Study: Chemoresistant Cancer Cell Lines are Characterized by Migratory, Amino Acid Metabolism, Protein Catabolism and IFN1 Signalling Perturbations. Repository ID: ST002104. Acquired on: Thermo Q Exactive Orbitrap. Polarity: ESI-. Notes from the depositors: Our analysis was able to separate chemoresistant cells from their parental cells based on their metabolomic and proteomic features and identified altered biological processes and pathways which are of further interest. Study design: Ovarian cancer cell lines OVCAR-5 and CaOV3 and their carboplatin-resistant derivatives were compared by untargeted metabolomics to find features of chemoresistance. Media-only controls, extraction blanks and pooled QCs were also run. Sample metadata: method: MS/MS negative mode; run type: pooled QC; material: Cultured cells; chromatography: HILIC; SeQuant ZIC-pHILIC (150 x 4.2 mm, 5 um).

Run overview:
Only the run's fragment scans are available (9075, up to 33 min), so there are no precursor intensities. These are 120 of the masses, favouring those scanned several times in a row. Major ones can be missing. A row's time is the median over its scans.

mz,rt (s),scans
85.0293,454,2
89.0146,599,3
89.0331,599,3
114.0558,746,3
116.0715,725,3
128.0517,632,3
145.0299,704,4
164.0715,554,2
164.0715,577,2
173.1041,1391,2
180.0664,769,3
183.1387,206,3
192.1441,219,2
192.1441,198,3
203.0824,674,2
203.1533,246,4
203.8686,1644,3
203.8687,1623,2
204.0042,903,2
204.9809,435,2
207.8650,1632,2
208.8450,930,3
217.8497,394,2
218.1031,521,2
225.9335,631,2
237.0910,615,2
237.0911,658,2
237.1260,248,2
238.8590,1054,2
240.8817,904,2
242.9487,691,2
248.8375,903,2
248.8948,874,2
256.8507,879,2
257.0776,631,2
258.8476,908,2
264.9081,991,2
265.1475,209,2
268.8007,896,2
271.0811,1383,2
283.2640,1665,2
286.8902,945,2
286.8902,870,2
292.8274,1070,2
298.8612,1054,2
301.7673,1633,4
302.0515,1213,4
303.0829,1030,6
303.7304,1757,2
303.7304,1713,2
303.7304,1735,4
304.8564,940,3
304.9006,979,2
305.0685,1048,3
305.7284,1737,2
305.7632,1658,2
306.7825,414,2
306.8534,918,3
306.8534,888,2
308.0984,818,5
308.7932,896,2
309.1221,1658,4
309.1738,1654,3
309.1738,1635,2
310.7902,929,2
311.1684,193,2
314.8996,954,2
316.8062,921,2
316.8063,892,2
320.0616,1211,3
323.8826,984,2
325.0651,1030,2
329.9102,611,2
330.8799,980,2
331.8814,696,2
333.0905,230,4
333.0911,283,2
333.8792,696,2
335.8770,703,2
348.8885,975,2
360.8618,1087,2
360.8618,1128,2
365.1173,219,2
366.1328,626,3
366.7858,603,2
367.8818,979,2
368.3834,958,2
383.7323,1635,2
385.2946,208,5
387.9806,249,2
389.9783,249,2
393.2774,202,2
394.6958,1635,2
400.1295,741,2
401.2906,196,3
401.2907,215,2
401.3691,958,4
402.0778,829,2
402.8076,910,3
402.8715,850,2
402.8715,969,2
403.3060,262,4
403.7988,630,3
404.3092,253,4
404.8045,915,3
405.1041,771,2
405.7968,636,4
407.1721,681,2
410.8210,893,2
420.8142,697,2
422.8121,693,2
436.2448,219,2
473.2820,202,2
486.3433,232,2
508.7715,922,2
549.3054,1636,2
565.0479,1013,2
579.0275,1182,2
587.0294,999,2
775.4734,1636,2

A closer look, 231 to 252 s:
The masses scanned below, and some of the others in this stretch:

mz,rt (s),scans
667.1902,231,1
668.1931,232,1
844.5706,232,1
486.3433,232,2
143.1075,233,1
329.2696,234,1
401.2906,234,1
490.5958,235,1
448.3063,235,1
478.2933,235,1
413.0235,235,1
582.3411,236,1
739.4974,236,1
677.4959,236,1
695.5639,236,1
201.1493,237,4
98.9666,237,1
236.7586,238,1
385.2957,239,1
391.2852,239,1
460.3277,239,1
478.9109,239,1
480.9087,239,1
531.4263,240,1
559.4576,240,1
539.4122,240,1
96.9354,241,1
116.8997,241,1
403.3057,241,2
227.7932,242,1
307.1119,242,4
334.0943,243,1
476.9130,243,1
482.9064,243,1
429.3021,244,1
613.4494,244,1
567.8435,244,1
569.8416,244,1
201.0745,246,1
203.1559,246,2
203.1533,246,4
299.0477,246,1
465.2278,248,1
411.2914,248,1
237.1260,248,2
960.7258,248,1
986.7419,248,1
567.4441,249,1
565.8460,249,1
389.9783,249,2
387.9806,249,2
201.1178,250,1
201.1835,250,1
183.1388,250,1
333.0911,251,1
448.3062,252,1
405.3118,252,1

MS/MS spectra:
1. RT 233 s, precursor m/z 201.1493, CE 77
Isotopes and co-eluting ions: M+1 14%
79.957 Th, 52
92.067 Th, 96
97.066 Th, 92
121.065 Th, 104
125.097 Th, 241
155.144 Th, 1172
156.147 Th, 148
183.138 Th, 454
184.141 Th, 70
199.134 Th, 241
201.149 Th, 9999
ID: Ion formula C11H21O3-; adduct and structure open.
Peak assignments: 201.149 precursor; 183.138 C11H19O2- loss of H2O; 155.144 C10H19O- loss of CH2O2; 125.097 C8H13O- loss of C3H8O2; 121.065 C8H9O-; 97.066 C6H9O-

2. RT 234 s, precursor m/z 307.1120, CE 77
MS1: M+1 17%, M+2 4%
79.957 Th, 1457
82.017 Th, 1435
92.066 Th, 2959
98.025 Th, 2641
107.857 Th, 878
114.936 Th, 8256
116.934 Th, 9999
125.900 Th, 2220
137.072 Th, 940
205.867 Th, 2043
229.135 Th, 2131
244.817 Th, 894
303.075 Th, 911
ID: Tentative composition C15H19N2O3S-. The call may need more than this one scan. Much of the strong signal is not assigned to this ion.

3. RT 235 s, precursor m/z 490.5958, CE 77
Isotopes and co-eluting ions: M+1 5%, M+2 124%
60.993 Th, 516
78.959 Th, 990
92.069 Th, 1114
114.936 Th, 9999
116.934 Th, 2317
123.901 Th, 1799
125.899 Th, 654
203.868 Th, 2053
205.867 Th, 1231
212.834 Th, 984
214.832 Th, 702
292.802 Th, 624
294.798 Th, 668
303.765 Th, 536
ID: Reads as inorganic or metal-containing ion.

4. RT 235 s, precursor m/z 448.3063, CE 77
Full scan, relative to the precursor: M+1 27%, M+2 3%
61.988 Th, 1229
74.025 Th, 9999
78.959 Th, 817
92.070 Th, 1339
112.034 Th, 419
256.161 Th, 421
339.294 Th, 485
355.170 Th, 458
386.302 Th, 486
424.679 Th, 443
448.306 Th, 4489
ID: Tentative composition C26H42NO5-. The call may need more than this one scan.
Peak assignments: 448.306 precursor; 74.025 C2H4NO2-

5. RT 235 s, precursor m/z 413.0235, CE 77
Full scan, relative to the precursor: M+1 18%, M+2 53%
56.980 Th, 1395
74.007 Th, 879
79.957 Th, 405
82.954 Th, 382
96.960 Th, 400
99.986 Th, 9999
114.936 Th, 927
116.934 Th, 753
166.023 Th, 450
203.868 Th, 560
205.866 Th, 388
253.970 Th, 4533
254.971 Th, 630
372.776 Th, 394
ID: Reads as inorganic or metal-containing ion.

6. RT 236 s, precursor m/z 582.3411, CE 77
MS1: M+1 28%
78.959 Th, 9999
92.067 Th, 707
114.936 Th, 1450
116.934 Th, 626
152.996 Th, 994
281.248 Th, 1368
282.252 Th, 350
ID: Tentative composition C27H53NO10P-.
Peak assignments: 281.248 C18H33O2-; 152.996 C3H6O5P-; 78.959 O3P-

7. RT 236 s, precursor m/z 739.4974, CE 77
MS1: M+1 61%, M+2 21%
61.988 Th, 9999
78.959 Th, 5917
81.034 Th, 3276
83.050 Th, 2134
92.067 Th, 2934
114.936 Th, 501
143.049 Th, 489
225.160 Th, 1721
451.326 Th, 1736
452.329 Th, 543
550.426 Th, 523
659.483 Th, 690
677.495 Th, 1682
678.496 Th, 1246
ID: Unknown.

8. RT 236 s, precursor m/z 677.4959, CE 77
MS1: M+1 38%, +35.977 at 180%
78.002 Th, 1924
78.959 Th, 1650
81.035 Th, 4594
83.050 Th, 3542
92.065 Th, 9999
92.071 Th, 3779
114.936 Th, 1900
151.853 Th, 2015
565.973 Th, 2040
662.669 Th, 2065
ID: No confident match or formula.

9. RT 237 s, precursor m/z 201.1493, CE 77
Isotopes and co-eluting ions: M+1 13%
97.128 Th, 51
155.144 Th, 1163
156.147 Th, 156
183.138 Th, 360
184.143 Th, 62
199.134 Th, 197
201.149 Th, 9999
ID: Ion formula C11H21O3-; adduct and structure open.
Peak assignments: 201.149 precursor; 183.138 C11H19O2- loss of H2O; 155.144 C10H19O- loss of CH2O2

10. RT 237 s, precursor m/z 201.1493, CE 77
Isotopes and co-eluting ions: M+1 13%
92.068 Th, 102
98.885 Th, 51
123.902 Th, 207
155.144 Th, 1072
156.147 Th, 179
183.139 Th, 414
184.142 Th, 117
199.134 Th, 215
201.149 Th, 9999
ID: Ion formula C11H21O3-; adduct and structure open.
Peak assignments: 201.149 precursor; 183.139 C11H19O2- loss of H2O; 155.144 C10H19O- loss of CH2O2

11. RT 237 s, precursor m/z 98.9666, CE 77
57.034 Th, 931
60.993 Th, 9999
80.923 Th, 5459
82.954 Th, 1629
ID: Reads as inorganic or metal-containing ion.

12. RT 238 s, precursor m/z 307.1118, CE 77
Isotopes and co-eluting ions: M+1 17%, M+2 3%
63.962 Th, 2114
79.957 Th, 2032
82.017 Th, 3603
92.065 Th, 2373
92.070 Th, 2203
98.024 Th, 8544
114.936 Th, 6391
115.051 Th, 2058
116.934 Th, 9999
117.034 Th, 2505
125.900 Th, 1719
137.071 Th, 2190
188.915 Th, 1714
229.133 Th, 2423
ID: Tentative composition C15H19N2O3S-. The call may need more than this one scan.

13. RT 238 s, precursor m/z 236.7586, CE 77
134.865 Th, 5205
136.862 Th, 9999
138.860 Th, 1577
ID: Reads as inorganic or metal-containing ion.

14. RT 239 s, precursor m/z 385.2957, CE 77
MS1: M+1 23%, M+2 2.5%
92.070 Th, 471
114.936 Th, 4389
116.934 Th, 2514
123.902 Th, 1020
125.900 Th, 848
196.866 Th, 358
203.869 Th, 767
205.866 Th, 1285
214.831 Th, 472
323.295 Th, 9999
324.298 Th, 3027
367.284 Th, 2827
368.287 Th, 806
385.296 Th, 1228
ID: Ion formula C22H41O5-; adduct and structure open. Another ion of the same compound would help confirm this.
Peak assignments: 385.296 precursor; 367.284 C22H39O4- loss of H2O; 323.295 C21H39O2- loss of CH2O3

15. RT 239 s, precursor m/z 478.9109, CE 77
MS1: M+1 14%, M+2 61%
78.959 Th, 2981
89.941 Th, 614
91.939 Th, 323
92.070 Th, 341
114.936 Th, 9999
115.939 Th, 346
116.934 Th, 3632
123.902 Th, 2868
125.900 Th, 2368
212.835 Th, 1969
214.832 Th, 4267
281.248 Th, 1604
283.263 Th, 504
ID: Reads as inorganic or metal-containing ion.

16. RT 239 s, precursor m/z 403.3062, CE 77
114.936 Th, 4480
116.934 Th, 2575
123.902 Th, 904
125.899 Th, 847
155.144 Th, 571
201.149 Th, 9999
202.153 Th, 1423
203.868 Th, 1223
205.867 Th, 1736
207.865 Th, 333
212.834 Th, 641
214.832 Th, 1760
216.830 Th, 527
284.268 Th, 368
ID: Ion formula C22H43O6-; adduct and structure open. Much of the strong signal is not assigned to this ion. The spectrum may be mixed.

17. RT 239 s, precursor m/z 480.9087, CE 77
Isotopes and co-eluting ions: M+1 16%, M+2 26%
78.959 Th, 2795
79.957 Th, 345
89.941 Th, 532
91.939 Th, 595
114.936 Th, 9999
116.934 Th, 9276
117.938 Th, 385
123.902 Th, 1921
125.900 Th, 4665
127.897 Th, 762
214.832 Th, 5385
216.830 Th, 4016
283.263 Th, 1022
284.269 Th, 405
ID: Reads as inorganic or metal-containing ion.

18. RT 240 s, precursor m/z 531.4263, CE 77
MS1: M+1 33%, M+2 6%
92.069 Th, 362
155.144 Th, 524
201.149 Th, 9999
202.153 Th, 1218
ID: Tentative formulas, best first: C30H59O7- 0.84. Assuming C30H59O7-: peaks explained: 201.149 C11H21O3-, 155.144 C10H19O-.

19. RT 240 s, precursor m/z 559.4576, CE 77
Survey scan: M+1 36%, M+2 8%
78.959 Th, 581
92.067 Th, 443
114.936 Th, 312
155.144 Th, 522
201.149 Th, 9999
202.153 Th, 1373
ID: Tentative formulas, best first: C32H63O7- 0.87. Assuming C32H63O7-: fragment formulas: 201.149 C11H21O3-, 155.144 C10H19O-.

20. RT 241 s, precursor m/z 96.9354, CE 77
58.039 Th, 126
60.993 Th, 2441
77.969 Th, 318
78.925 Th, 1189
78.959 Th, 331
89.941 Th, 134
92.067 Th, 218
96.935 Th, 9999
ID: Reads as inorganic or metal-containing ion. The spectrum may be mixed.

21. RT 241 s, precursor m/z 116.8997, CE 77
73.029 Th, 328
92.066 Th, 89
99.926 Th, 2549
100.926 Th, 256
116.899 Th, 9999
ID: Reads as inorganic or metal-containing ion.

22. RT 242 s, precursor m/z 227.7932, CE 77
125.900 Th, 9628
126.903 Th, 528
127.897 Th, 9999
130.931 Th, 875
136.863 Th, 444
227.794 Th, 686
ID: Reads as inorganic or metal-containing ion. The spectrum may be mixed.

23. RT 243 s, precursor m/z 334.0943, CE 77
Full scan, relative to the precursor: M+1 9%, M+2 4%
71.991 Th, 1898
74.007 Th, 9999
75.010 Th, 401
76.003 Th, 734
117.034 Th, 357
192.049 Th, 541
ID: Tentative formulas, best first: C17H20NO2S2- 0.09.

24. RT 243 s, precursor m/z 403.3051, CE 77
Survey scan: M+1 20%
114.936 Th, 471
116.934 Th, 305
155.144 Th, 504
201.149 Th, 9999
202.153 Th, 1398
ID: Ion formula C22H43O6-; adduct and structure open.
Peak assignments: 201.149 C11H21O3-; 155.144 C10H19O-

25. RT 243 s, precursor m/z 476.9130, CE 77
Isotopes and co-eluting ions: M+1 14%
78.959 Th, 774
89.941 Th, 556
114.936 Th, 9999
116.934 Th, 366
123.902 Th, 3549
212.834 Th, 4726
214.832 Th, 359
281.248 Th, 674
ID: Reads as inorganic or metal-containing ion.

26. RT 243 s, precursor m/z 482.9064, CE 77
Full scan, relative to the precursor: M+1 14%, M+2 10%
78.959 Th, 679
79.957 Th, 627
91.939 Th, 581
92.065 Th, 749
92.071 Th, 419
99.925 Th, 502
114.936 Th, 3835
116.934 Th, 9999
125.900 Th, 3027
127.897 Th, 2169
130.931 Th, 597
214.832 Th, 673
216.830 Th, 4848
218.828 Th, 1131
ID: Reads as inorganic or metal-containing ion.

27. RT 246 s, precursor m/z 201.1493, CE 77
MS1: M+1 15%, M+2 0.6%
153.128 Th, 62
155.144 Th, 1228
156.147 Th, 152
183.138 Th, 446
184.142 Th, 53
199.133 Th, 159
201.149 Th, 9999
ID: Ion formula C11H21O3-; adduct and structure open.
Peak assignments: 201.149 precursor; 183.138 C11H19O2- loss of H2O; 155.144 C10H19O- loss of CH2O2; 153.128 C10H17O- loss of CH4O2

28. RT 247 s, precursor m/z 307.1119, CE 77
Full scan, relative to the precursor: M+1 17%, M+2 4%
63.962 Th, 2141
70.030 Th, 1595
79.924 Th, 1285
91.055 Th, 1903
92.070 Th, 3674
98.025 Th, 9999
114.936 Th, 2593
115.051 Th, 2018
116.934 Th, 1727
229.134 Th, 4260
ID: Tentative composition C15H19N2O3S-. The call may need more than this one scan.
Peak assignments: 229.134 C14H17N2O- loss of CH2O2S; 115.051 C4H7N2O2-; 98.025 C4H4NO2-; 91.055 C7H7-; 70.030 C3H4NO-
Structure candidates for C15H20N2O3S [M-H]-, most likely first: benzylpenilloic acid, CC1(C)SC(CNC(=O)Cc2ccccc2)NC1C(=O)O: 0.44; something else: 0.56

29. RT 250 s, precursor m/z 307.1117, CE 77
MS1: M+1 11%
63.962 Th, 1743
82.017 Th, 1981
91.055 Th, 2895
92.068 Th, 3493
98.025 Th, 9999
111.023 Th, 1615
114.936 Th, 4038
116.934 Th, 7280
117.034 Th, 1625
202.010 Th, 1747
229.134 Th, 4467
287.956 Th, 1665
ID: Tentative composition C15H19N2O3S-. The call may need more than this one scan.
Peak assignments: 229.134 C14H17N2O- loss of CH2O2S; 202.010 C11H6O2S-•; 117.034 C8H5O-; 98.025 C4H4NO2-; 91.055 C7H7-; 82.017 C3H2N2O-•
Structure candidates for C15H20N2O3S [M-H]-, most likely first: benzylpenilloic acid, CC1(C)SC(CNC(=O)Cc2ccccc2)NC1C(=O)O: 0.38; something else: 0.62

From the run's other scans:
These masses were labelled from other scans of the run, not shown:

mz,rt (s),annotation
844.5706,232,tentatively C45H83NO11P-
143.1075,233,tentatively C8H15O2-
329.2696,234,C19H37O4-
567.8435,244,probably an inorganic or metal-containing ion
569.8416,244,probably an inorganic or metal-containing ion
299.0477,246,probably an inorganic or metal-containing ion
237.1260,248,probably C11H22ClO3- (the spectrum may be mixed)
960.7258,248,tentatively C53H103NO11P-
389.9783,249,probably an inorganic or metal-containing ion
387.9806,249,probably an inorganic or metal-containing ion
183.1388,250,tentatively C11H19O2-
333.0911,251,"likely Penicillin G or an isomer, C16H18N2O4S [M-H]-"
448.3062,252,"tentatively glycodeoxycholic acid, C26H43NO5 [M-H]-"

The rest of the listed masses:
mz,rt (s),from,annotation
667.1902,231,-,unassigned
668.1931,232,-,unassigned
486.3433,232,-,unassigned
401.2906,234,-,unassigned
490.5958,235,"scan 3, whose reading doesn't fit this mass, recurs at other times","unassigned (perhaps background, or a peak's tail)"
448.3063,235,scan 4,tentatively C26H42NO5-
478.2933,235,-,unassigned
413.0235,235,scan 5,probably an inorganic or metal-containing ion
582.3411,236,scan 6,tentatively C27H53NO10P-
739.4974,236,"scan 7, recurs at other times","unassigned (perhaps background, or a peak's tail)"
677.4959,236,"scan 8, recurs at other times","unassigned (perhaps background, or a peak's tail)"
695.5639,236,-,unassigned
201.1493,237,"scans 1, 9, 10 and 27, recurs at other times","C11H21O3- (perhaps background, or a peak's tail)"
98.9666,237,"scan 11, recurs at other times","probably an inorganic or metal-containing ion (perhaps background, or a peak's tail)"
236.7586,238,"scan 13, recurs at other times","probably an inorganic or metal-containing ion (perhaps background, or a peak's tail)"
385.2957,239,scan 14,probably C22H41O5-
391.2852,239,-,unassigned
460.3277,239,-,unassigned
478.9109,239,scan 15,probably an inorganic or metal-containing ion
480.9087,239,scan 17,probably an inorganic or metal-containing ion
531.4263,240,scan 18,unassigned
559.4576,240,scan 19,unassigned
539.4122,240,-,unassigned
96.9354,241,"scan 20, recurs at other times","probably an inorganic or metal-containing ion (perhaps background, or a peak's tail)"
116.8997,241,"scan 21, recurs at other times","probably an inorganic or metal-containing ion (perhaps background, or a peak's tail)"
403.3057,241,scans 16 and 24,probably C22H43O6- (the spectrum may be mixed)
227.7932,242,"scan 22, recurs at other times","probably an inorganic or metal-containing ion (perhaps background, or a peak's tail)"
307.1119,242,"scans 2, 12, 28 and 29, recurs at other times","tentatively C15H19N2O3S- (the spectrum may be mixed) (perhaps background, or a peak's tail)"
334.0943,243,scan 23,unassigned
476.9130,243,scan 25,probably an inorganic or metal-containing ion
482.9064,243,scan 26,probably an inorganic or metal-containing ion
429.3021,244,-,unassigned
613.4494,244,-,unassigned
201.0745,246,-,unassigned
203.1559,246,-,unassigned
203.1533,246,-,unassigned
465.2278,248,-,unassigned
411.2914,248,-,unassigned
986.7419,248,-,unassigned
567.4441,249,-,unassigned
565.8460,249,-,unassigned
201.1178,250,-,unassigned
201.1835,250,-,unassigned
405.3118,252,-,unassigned